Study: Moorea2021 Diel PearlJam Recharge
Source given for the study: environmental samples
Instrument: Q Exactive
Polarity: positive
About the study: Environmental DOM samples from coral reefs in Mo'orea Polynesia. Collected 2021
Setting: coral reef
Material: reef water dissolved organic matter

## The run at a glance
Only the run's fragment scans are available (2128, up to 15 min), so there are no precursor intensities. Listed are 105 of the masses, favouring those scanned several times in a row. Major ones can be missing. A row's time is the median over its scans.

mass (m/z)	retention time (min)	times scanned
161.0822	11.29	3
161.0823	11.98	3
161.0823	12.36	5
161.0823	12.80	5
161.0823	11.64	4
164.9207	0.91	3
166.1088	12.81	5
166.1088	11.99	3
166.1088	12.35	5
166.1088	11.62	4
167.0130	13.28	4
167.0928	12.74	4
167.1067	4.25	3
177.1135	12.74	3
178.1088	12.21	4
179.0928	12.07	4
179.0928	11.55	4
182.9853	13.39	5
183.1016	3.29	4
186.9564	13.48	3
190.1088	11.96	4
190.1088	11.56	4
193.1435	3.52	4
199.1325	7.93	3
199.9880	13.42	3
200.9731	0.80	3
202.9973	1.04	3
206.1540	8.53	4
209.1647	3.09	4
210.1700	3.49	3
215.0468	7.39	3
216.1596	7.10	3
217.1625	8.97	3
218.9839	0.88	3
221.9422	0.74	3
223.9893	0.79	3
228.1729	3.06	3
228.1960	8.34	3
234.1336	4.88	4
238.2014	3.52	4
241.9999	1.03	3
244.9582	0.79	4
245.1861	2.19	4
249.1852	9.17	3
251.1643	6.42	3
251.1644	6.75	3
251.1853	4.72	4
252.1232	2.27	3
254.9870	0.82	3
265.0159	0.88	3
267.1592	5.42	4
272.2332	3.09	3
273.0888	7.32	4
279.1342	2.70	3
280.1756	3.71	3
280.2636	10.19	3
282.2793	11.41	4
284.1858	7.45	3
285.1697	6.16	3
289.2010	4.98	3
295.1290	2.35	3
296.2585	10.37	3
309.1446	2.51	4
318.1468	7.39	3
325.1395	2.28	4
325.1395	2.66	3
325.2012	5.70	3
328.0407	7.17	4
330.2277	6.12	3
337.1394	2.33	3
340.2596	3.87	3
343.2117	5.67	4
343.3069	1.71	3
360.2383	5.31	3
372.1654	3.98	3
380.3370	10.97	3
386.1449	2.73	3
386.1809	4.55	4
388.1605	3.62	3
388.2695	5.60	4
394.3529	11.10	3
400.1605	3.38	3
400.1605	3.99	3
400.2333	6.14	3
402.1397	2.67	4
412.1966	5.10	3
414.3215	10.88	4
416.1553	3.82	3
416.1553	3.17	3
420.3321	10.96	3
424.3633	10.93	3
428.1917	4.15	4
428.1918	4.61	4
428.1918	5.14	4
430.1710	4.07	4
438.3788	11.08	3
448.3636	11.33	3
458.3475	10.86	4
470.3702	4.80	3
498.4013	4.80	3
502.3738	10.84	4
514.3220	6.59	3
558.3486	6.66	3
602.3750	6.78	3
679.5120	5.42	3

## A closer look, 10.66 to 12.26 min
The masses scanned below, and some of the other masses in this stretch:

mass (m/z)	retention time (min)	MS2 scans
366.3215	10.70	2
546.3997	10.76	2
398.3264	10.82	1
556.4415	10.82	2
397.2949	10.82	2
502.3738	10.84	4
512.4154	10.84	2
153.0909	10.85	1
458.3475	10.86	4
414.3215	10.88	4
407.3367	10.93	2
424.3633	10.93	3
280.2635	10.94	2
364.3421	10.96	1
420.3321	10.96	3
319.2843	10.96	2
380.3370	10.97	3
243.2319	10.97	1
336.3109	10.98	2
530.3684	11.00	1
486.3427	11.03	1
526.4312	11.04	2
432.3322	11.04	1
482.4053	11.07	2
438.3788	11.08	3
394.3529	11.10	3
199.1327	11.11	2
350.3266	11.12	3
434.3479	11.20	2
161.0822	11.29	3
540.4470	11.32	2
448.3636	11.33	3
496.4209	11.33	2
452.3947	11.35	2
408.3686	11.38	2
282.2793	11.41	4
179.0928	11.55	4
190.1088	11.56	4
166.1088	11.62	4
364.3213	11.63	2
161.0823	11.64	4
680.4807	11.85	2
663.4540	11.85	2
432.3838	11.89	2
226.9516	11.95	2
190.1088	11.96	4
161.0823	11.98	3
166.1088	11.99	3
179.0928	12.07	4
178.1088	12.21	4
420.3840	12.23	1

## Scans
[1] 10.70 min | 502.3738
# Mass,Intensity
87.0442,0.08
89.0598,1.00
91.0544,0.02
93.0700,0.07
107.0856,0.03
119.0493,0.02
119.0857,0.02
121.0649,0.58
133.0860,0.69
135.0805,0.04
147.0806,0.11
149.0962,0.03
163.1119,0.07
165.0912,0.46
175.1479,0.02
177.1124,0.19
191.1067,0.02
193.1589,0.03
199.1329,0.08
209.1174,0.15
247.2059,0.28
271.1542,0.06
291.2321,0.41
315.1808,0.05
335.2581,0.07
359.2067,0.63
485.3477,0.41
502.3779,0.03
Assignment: C27H52NO7+; most likely C27H48O7 as [M+NH4]+. No structure assigned. Estimated probability 1.00.
Peaks: m/z 502.3779 C27H52NO7+ (precursor); m/z 485.3477 C27H49O7+ (NH3 lost); m/z 359.2067 C18H31O7+ (C9H21N lost); m/z 315.1808 C16H27O6+ (C11H25NO lost); m/z 271.1542 C14H23O5+; m/z 247.2059 C17H27O+; m/z 209.1174 C12H17O3+; m/z 199.1329 C11H19O3+; m/z 165.0912 C10H13O2+; m/z 163.1119 C11H15O+; m/z 147.0806 C10H11O+; m/z 135.0805 C9H11O+; m/z 121.0649 C8H9O+; m/z 93.0700 C7H9+; m/z 87.0442 C4H7O2+
Candidates for C27H48O7 [M+NH4]+, with the chance of each: CCCCCCC(C)(C)c1ccc(OCCOCCOCCOCCOCCOCCO)cc1: 21%; CCCCCCCCCc1ccc(OCCOCCOCCOCCOCCOCCO)cc1: 14%; none of these: 65%

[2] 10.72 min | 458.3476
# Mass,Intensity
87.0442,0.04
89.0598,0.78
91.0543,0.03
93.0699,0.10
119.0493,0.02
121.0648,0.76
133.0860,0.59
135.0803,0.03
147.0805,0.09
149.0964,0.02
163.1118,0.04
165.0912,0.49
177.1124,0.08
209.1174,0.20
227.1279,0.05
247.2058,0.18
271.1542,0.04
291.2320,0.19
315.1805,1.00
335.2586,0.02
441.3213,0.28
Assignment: C25H48NO6+; most likely C25H44O6 as [M+NH4]+. No structure assigned. Estimated probability 1.00. Likely class: Benzene and substituted derivatives.
Peaks: m/z 441.3213 C25H45O6+ (NH3 lost); m/z 315.1805 C16H27O6+ (C9H21N lost); m/z 247.2058 C17H27O+; m/z 227.1279 C12H19O4+; m/z 209.1174 C12H17O3+; m/z 165.0912 C10H13O2+; m/z 147.0805 C10H11O+; m/z 121.0648 C8H9O+; m/z 93.0699 C7H9+
Candidates for C25H44O6 [M+NH4]+, with the chance of each: CCCCCCC(C)(C)c1ccc(OCCOCCOCCOCCOCCO)cc1: 28%; CCCCCCCCCc1ccc(OCCOCCOCCOCCOCCO)cc1: 14%; none of these: 58%

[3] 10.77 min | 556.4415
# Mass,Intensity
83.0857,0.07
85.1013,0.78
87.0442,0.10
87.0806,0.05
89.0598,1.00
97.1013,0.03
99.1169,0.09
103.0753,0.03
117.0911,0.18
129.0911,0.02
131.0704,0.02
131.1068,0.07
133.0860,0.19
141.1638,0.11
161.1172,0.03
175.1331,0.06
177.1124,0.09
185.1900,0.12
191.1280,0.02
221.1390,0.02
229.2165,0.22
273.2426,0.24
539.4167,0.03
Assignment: [M+NH4]+ of C28H58O9; a weak lead is Octaethylene glycol monododecyl ether, CCCCCCCCCCCCOCCOCCOCCOCCOCCOCCOCCOCCO or something close to it. Estimated probability 0.51.
Peaks: m/z 273.2426 C16H33O3+; m/z 229.2165 C14H29O2+; m/z 185.1900 C12H25O+; m/z 177.1124 C8H17O4+; m/z 175.1331 C9H19O3+; m/z 141.1638 C10H21+; m/z 133.0860 C6H13O3+; m/z 131.1068 C7H15O2+; m/z 117.0911 C6H13O2+; m/z 99.1169 C7H15+; m/z 89.0598 C4H9O2+; m/z 87.0806 C5H11O+; m/z 87.0442 C4H7O2+; m/z 85.1013 C6H13+; m/z 83.0857 C6H11+

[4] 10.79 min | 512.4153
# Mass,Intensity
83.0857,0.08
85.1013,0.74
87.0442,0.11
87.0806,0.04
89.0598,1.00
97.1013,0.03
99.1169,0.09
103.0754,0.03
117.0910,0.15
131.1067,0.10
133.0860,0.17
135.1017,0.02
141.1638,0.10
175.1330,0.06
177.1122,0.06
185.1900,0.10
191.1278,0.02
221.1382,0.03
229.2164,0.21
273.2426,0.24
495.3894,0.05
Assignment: [M+NH4]+ of C26H54O8; a weak lead is Dodecylheptaglycol, CCCCCCCCCCCCOCCOCCOCCOCCOCCOCCOCCO or something close to it. Estimated probability 0.51.
Peaks: m/z 495.3894 C26H55O8+ (NH3 lost); m/z 273.2426 C16H33O3+; m/z 229.2164 C14H29O2+; m/z 185.1900 C12H25O+; m/z 177.1122 C8H17O4+; m/z 175.1330 C9H19O3+; m/z 141.1638 C10H21+; m/z 133.0860 C6H13O3+; m/z 131.1067 C7H15O2+; m/z 117.0910 C6H13O2+; m/z 99.1169 C7H15+; m/z 89.0598 C4H9O2+; m/z 87.0806 C5H11O+; m/z 87.0442 C4H7O2+; m/z 85.1013 C6H13+; m/z 83.0857 C6H11+

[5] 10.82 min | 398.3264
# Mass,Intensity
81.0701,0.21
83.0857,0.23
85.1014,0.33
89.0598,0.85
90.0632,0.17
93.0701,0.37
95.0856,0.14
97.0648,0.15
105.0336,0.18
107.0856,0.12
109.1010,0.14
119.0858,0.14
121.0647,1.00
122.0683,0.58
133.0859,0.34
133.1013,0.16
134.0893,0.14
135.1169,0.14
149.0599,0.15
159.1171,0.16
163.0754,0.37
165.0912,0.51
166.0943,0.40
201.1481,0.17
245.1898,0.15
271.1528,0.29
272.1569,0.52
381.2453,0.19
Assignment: Best ion formula, uncertain: C23H44NO4+. This scan alone may not settle the call. Estimated probability 0.82.
Peaks: m/z 201.1481 C11H21O3+ (C12H23NO lost); m/z 165.0912 C10H13O2+; m/z 163.0754 C10H11O2+; m/z 159.1171 C12H15+; m/z 149.0599 C9H9O2+; m/z 135.1169 C10H15+; m/z 133.1013 C10H13+; m/z 121.0647 C8H9O+; m/z 119.0858 C9H11+; m/z 109.1010 C8H13+; m/z 107.0856 C8H11+; m/z 105.0336 C7H5O+; m/z 97.0648 C6H9O+; m/z 95.0856 C7H11+; m/z 93.0701 C7H9+; m/z 85.1014 C6H13+; m/z 83.0857 C6H11+; m/z 81.0701 C6H9+

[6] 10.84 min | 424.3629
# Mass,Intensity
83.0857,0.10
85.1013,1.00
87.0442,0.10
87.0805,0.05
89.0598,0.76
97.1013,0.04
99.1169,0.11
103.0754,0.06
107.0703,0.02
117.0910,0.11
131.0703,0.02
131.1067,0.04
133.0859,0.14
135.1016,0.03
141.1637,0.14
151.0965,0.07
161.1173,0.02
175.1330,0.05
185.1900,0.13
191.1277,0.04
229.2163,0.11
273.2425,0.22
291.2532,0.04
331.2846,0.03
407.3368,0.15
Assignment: Likely Laureth-5, CCCCCCCCCCCCOCCOCCOCCOCCOCCO or a close isomer (C22H46O6, [M+NH4]+). Estimated probability 0.71. Likely class: Organooxygen compounds.
Peaks: m/z 407.3368 C22H47O6+ (NH3 lost); m/z 291.2532 C16H35O4+ (C6H15NO2 lost); m/z 229.2163 C14H29O2+; m/z 185.1900 C12H25O+; m/z 175.1330 C9H19O3+; m/z 151.0965 C6H15O4+; m/z 141.1637 C10H21+; m/z 131.1067 C7H15O2+; m/z 117.0910 C6H13O2+; m/z 103.0754 C5H11O2+; m/z 99.1169 C7H15+; m/z 97.1013 C7H13+; m/z 87.0805 C5H11O+; m/z 87.0442 C4H7O2+; m/z 85.1013 C6H13+; m/z 83.0857 C6H11+

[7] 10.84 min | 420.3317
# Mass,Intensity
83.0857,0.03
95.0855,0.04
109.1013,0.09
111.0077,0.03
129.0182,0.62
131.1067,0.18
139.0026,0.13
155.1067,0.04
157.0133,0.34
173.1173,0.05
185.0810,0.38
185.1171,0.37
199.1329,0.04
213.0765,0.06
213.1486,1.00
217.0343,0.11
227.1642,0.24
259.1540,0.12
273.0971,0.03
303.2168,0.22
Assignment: [M+NH4]+ of C22H42O6; a weak lead is Bis(2-butoxyethyl) decanedioate, CCCCOCCOC(=O)CCCCCCCCC(=O)OCCOCCCC or something close to it. This scan alone may not settle the call. Estimated probability 0.51.
Peaks: m/z 303.2168 C16H31O5+ (C6H15NO lost); m/z 227.1642 C13H23O3+; m/z 213.1486 C12H21O3+; m/z 199.1329 C11H19O3+; m/z 185.1171 C10H17O3+; m/z 185.0810 C9H13O4+; m/z 173.1173 C9H17O3+; m/z 131.1067 C7H15O2+; m/z 129.0182 C5H5O4+; m/z 109.1013 C8H13+; m/z 95.0855 C7H11+

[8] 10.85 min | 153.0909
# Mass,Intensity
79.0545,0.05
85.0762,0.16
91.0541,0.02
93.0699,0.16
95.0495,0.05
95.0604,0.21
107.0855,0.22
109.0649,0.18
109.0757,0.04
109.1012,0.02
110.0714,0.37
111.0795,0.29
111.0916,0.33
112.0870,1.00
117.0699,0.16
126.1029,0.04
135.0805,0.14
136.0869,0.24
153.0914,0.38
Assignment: Best ion formula, uncertain: C9H13O2+.

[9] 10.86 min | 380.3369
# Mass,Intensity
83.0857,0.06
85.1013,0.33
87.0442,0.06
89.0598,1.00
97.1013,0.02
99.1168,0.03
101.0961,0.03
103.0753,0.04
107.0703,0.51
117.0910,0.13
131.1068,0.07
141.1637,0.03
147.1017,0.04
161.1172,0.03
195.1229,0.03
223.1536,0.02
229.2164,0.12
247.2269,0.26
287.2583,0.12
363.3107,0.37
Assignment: Likely 3,6,9,12-Tetraoxatetracosan-1-ol, CCCCCCCCCCCCOCCOCCOCCOCCO or a close isomer (C20H42O5, [M+NH4]+). Estimated probability 0.89.
Peaks: m/z 363.3107 C20H43O5+ (NH3 lost); m/z 287.2583 C17H35O3+; m/z 247.2269 C14H31O3+ (C6H15NO2 lost); m/z 147.1017 C7H15O3+; m/z 131.1068 C7H15O2+; m/z 117.0910 C6H13O2+; m/z 107.0703 C4H11O3+; m/z 103.0753 C5H11O2+; m/z 87.0442 C4H7O2+; m/z 85.1013 C6H13+; m/z 83.0857 C6H11+
Candidates for C20H42O5 [M+NH4]+, with the chance of each: 3,6,9,12-Tetraoxatetracosan-1-ol, CCCCCCCCCCCCOCCOCCOCCOCCO: 32%; CCCCCCCCCCOCCOCCOCC(C)OCC(C)O (in silico): 7%; none of these: 61%

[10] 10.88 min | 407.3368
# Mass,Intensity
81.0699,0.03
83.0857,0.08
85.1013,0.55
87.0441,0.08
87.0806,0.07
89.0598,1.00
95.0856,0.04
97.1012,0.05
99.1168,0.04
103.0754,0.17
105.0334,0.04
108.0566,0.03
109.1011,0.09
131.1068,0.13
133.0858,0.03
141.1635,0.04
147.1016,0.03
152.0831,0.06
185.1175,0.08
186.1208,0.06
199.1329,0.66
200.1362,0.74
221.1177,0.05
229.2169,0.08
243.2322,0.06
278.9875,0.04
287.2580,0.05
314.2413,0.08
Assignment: Comes out with scan 6, and the two masses fit one molecule, C22H46O6, as [M+NH4]+ there and [M+H]+ here. [M+H]+ of C22H46O6; a weak lead is Laureth-5, CCCCCCCCCCCCOCCOCCOCCOCCOCCO or something close to it. Estimated probability 0.55.
Peaks: m/z 287.2580 C17H35O3+ (C5H12O3 lost); m/z 243.2322 C15H31O2+ (C7H16O4 lost); m/z 229.2169 C14H29O2+ (C8H18O4 lost); m/z 199.1329 C11H19O3+; m/z 185.1175 C10H17O3+; m/z 141.1635 C10H21+; m/z 131.1068 C7H15O2+; m/z 109.1011 C8H13+; m/z 105.0334 C7H5O+; m/z 103.0754 C5H11O2+; m/z 97.1012 C7H13+; m/z 87.0806 C5H11O+; m/z 87.0441 C4H7O2+; m/z 85.1013 C6H13+; m/z 83.0857 C6H11+

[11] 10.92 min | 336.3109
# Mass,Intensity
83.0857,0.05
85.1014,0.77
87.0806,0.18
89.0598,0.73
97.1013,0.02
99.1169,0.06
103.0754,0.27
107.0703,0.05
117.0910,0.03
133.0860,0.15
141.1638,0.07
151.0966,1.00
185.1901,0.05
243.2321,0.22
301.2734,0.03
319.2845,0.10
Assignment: [M+NH4]+ of C18H38O4; a weak lead is Triethylene Glycol Monododecyl Ether, CCCCCCCCCCCCOCCOCCOCCO or something close to it. Estimated probability 0.70.
Peaks: m/z 319.2845 C18H39O4+ (NH3 lost); m/z 243.2321 C15H31O2+; m/z 151.0966 C6H15O4+ (C12H27N lost); m/z 141.1638 C10H21+; m/z 107.0703 C4H11O3+; m/z 103.0754 C5H11O2+; m/z 99.1169 C7H15+; m/z 87.0806 C5H11O+; m/z 85.1014 C6H13+; m/z 83.0857 C6H11+

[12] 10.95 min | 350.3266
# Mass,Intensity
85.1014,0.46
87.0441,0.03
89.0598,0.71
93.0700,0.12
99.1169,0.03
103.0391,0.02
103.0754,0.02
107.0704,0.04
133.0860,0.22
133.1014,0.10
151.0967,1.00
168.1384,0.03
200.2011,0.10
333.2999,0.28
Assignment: [M+NH4]+ of C19H40O4; a weak lead is 2-[2-(2-tridecoxyethoxy)ethoxy]ethanol, CCCCCCCCCCCCCOCCOCCOCCO or something close to it. Estimated probability 0.56. Likely class: Organooxygen compounds.
Peaks: m/z 333.2999 C19H41O4+ (NH3 lost); m/z 151.0967 C6H15O4+ (C13H29N lost); m/z 133.1014 C10H13+; m/z 107.0704 C4H11O3+; m/z 93.0700 C7H9+; m/z 85.1014 C6H13+

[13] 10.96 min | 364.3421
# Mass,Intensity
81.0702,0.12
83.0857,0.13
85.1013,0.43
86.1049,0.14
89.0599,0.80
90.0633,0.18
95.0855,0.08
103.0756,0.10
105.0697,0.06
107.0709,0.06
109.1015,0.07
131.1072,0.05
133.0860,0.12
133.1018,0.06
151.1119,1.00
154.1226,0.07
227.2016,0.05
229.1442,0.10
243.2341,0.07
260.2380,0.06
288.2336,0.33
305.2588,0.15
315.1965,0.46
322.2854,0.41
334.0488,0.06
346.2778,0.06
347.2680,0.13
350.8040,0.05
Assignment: C20H46NO4+; most likely C20H42O4 as [M+NH4]+. No structure assigned. Estimated probability 0.86. Likely class: Organooxygen compounds. This scan alone may not settle the call.
Peaks: m/z 154.1226 C9H16NO+; m/z 151.1119 C10H15O+; m/z 133.1018 C10H13+; m/z 131.1072 C7H15O2+; m/z 109.1015 C8H13+; m/z 107.0709 C4H11O3+; m/z 105.0697 C8H9+; m/z 103.0756 C5H11O2+; m/z 95.0855 C7H11+; m/z 85.1013 C6H13+; m/z 83.0857 C6H11+; m/z 81.0702 C6H9+
Candidates for C20H42O4 [M+NH4]+, with the chance of each: 2-[2-(2-tetradecoxyethoxy)ethoxy]ethanol, CCCCCCCCCCCCCCOCCOCCOCCO: 42%; none of these: 58%

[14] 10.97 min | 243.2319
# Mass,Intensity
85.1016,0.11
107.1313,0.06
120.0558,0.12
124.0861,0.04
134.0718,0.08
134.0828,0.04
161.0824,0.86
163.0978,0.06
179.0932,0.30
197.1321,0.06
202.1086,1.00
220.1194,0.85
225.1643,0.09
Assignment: Composition C15H31O2+; not identified further. This scan alone may not settle the call. Some main peaks are unassigned, so the spectrum may be mixed.

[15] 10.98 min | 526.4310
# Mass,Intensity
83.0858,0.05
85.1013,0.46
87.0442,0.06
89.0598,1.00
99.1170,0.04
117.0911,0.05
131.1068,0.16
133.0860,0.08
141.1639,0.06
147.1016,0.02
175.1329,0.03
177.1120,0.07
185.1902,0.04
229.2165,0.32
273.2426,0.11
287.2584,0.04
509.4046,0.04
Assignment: [M+NH4]+ of C27H56O8; a weak lead is CCCCCCCCCCOCCOCCOCCOCCOCCOCCOCCOC(C)C or something close to it. Estimated probability 0.50.
Peaks: m/z 287.2584 C17H35O3+; m/z 273.2426 C16H33O3+; m/z 229.2165 C14H29O2+; m/z 185.1902 C12H25O+; m/z 141.1639 C10H21+; m/z 131.1068 C7H15O2+; m/z 117.0911 C6H13O2+; m/z 99.1170 C7H15+; m/z 87.0442 C4H7O2+; m/z 85.1013 C6H13+; m/z 83.0858 C6H11+
Candidates for C27H56O8 [M+NH4]+, with the chance of each: CCCCCCCCCCOCCOCCOCCOCCOCCOCCOCCOC(C)C: 13%; none of these: 87%

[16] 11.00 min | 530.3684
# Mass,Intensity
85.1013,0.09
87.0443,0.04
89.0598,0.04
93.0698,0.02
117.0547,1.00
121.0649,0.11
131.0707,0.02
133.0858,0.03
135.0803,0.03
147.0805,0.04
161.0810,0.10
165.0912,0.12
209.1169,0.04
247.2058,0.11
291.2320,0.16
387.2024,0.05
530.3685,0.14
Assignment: [M+NH4]+ of C28H48O8; a weak lead is CCCCCCCCCc1ccc(OCCOCCOCCOCCOCCOCC(=O)OC)cc1 or something close to it. Estimated probability 0.52.
Peaks: m/z 530.3685 C28H52NO8+ (precursor); m/z 387.2024 C19H31O8+ (C9H21N lost); m/z 291.2320 C19H31O2+; m/z 247.2058 C17H27O+; m/z 165.0912 C10H13O2+; m/z 161.0810 C7H13O4+; m/z 121.0649 C8H9O+; m/z 117.0547 C5H9O3+; m/z 87.0443 C4H7O2+; m/z 85.1013 C6H13+
Candidates for C28H48O8 [M+NH4]+, with the chance of each: CCCCCCCCCc1ccc(OCCOCCOCCOCCOCCOCC(=O)OC)cc1: 27%; CCCCCCC(C)(C)c1ccc(OCCOCCOCCOCCOCCOCC(=O)OC)cc1 (in silico): 9%; none of these: 64%

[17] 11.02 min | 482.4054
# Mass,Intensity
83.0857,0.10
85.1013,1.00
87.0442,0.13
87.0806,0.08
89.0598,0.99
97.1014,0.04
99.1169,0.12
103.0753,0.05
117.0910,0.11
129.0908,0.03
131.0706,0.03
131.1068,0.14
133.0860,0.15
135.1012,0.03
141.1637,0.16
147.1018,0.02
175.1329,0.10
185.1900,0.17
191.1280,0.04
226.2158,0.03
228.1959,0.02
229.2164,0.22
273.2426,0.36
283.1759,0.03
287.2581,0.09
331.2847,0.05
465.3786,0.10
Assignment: [M+NH4]+ of C25H52O7; a weak lead is CCCCCCCCCCCCCOCCOCCOCCOCCOCCOCCO or something close to it. Estimated probability 0.51.
Peaks: m/z 465.3786 C25H53O7+ (NH3 lost); m/z 229.2164 C14H29O2+; m/z 185.1900 C12H25O+; m/z 175.1329 C9H19O3+; m/z 141.1637 C10H21+; m/z 131.1068 C7H15O2+; m/z 117.0910 C6H13O2+; m/z 103.0753 C5H11O2+; m/z 99.1169 C7H15+; m/z 97.1014 C7H13+; m/z 87.0806 C5H11O+; m/z 87.0442 C4H7O2+; m/z 85.1013 C6H13+; m/z 83.0857 C6H11+

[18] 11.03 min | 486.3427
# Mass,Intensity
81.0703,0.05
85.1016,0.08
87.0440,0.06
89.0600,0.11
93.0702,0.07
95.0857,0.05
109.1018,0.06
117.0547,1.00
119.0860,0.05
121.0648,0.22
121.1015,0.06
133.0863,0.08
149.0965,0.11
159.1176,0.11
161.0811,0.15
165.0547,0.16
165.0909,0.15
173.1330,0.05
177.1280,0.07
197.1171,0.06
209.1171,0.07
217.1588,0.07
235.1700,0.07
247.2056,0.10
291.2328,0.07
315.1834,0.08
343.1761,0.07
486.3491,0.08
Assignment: [M+NH4]+ of C26H44O7; a weak lead is CCCCCCCCCc1ccc(OCCOCCOCCOCCOCC(=O)OC)cc1 or something close to it. Estimated probability 0.51.
Peaks: m/z 343.1761 C17H27O7+ (C9H21N lost); m/z 291.2328 C19H31O2+ (C7H17NO5 lost); m/z 247.2056 C17H27O+; m/z 235.1700 C15H23O2+; m/z 217.1588 C15H21O+; m/z 209.1171 C12H17O3+; m/z 197.1171 C11H17O3+; m/z 177.1280 C12H17O+; m/z 173.1330 C13H17+; m/z 165.0909 C10H13O2+; m/z 165.0547 C9H9O3+; m/z 161.0811 C7H13O4+; m/z 159.1176 C12H15+; m/z 149.0965 C10H13O+; m/z 121.1015 C9H13+; m/z 121.0648 C8H9O+; m/z 119.0860 C9H11+; m/z 117.0547 C5H9O3+; m/z 109.1018 C8H13+; m/z 95.0857 C7H11+; m/z 93.0702 C7H9+; m/z 87.0440 C4H7O2+; m/z 85.1016 C6H13+; m/z 81.0703 C6H9+

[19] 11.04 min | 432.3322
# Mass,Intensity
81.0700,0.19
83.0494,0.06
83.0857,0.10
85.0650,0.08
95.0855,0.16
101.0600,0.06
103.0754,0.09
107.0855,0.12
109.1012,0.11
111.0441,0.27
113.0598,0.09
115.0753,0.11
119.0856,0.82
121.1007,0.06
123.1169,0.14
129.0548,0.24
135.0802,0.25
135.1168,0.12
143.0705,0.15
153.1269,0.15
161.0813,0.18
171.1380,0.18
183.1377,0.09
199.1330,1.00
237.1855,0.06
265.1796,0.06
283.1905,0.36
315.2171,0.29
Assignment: C23H46NO6+; most likely C23H42O6 as [M+NH4]+. No structure assigned. This scan alone may not settle the call. Estimated probability 0.80.
Peaks: m/z 315.2171 C17H31O5+ (C6H15NO lost); m/z 237.1855 C15H25O2+; m/z 199.1330 C11H19O3+; m/z 183.1377 C11H19O2+; m/z 171.1380 C10H19O2+; m/z 161.0813 C7H13O4+; m/z 153.1269 C10H17O+; m/z 143.0705 C7H11O3+; m/z 135.1168 C10H15+; m/z 135.0802 C9H11O+; m/z 129.0548 C6H9O3+; m/z 123.1169 C9H15+; m/z 121.1007 C9H13+; m/z 119.0856 C9H11+; m/z 115.0753 C6H11O2+; m/z 113.0598 C6H9O2+; m/z 111.0441 C6H7O2+; m/z 109.1012 C8H13+; m/z 107.0855 C8H11+; m/z 103.0754 C5H11O2+; m/z 101.0600 C5H9O2+; m/z 95.0855 C7H11+; m/z 85.0650 C5H9O+; m/z 83.0857 C6H11+; m/z 83.0494 C5H7O+; m/z 81.0700 C6H9+

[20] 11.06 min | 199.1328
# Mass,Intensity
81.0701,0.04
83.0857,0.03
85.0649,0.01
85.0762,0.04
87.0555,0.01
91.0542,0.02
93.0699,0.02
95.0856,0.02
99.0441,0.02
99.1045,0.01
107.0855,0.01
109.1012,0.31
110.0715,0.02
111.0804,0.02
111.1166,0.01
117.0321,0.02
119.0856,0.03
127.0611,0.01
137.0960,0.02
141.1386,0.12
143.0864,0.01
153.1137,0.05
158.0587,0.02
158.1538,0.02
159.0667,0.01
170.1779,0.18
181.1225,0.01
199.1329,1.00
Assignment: Best ion formula, uncertain: C11H19O3+. Possibly formed in the source.

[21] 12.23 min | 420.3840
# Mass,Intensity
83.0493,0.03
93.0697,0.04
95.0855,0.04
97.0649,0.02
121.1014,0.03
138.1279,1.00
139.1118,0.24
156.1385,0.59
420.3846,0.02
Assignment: Composition C27H50NO2+; not identified further. Estimated probability 0.97.
Peaks: m/z 420.3846 C27H50NO2+ (precursor); m/z 156.1385 C9H18NO+; m/z 139.1118 C9H15O+; m/z 138.1279 C9H16N+; m/z 95.0855 C7H11+

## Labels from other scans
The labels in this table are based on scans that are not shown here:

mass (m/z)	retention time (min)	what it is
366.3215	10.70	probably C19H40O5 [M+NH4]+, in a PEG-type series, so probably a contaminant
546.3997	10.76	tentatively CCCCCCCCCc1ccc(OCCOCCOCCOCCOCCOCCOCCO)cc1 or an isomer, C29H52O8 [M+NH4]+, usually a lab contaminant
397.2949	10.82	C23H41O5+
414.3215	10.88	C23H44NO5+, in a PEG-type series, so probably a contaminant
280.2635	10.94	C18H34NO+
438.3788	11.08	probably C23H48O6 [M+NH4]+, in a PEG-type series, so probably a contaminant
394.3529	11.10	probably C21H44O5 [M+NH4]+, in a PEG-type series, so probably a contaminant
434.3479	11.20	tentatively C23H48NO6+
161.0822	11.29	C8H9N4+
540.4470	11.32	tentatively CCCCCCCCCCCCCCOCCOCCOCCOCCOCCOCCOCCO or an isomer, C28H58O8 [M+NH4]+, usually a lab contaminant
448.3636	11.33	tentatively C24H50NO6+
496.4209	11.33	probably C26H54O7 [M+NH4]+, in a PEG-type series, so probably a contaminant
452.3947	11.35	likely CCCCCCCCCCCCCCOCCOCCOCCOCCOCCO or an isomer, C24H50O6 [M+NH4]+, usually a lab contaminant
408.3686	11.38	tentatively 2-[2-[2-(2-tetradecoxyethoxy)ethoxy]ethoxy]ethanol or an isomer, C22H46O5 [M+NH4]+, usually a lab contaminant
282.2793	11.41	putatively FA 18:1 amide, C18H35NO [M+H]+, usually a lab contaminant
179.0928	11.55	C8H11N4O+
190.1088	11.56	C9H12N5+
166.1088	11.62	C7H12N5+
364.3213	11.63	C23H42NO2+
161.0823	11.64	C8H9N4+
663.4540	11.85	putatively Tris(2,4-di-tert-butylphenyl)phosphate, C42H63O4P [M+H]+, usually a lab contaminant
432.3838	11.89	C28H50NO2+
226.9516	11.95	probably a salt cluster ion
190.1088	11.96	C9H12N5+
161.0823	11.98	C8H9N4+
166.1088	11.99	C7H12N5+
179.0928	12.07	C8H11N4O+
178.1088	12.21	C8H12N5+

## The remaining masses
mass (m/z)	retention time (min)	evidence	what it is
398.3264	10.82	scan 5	tentatively C23H44NO4+
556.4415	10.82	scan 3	tentatively Octaethylene glycol monododecyl ether or an isomer, C28H58O9 [M+NH4]+, usually a lab contaminant
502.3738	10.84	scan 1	probably C27H48O7 [M+NH4]+, in a PEG-type series, so probably a contaminant
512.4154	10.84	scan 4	tentatively Dodecylheptaglycol or an isomer, C26H54O8 [M+NH4]+, usually a lab contaminant
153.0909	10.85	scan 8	tentatively C9H13O2+
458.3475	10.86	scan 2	probably C25H44O6 [M+NH4]+, in a PEG-type series, so probably a contaminant
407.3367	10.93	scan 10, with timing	probably [M+H]+ of the molecule that gives 424.3633 (likely Laureth-5 or an isomer), usually a lab contaminant
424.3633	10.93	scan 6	likely Laureth-5 or an isomer, C22H46O6 [M+NH4]+, usually a lab contaminant
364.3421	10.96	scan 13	probably C20H42O4 [M+NH4]+, in a PEG-type series, so probably a contaminant
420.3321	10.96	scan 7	tentatively Bis(2-butoxyethyl) decanedioate or an isomer, C22H42O6 [M+NH4]+, usually a lab contaminant
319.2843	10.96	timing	probably [M+H]+ of the molecule that gives 336.3109 (tentatively Triethylene Glycol Monododecyl Ether or an isomer), usually a lab contaminant
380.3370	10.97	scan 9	likely 3,6,9,12-Tetraoxatetracosan-1-ol or an isomer, C20H42O5 [M+NH4]+, usually a lab contaminant
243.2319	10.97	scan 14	probably C15H31O2+ (the spectrum may be mixed)
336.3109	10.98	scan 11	tentatively Triethylene Glycol Monododecyl Ether or an isomer, C18H38O4 [M+NH4]+, usually a lab contaminant
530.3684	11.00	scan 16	tentatively CCCCCCCCCc1ccc(OCCOCCOCCOCCOCCOCC(=O)OC)cc1 or an isomer, C28H48O8 [M+NH4]+, usually a lab contaminant
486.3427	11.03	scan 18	tentatively CCCCCCCCCc1ccc(OCCOCCOCCOCCOCC(=O)OC)cc1 or an isomer, C26H44O7 [M+NH4]+, usually a lab contaminant
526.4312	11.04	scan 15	tentatively CCCCCCCCCCOCCOCCOCCOCCOCCOCCOCCOC(C)C or an isomer, C27H56O8 [M+NH4]+, usually a lab contaminant
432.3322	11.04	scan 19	probably C23H42O6 [M+NH4]+
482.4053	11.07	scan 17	tentatively CCCCCCCCCCCCCOCCOCCOCCOCCOCCOCCO or an isomer, C25H52O7 [M+NH4]+, usually a lab contaminant
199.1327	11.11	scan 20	tentatively C11H19O3+
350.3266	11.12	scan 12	tentatively 2-[2-(2-tridecoxyethoxy)ethoxy]ethanol or an isomer, C19H40O4 [M+NH4]+, usually a lab contaminant
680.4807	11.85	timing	probably [M+NH4]+ of the molecule that gives 663.4540 (putatively Tris(2,4-di-tert-butylphenyl)phosphate), usually a lab contaminant
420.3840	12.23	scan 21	C27H50NO2+

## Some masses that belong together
- At 10.93 min, 2 masses probably come from one molecule, likely Laureth-5 or an isomer (C22H46O6), usually a lab contaminant: 424.3633 [M+NH4]+ and 407.3367 [M+H]+.
- At 10.98 min, 2 masses probably come from one molecule, tentatively Triethylene Glycol Monododecyl Ether or an isomer (C18H38O4), usually a lab contaminant: 336.3109 [M+NH4]+ and 319.2843 [M+H]+.
- At 11.85 min, 2 masses probably come from one molecule, putatively Tris(2,4-di-tert-butylphenyl)phosphate (C42H63O4P), usually a lab contaminant: 663.4540 [M+H]+ and 680.4807 [M+NH4]+.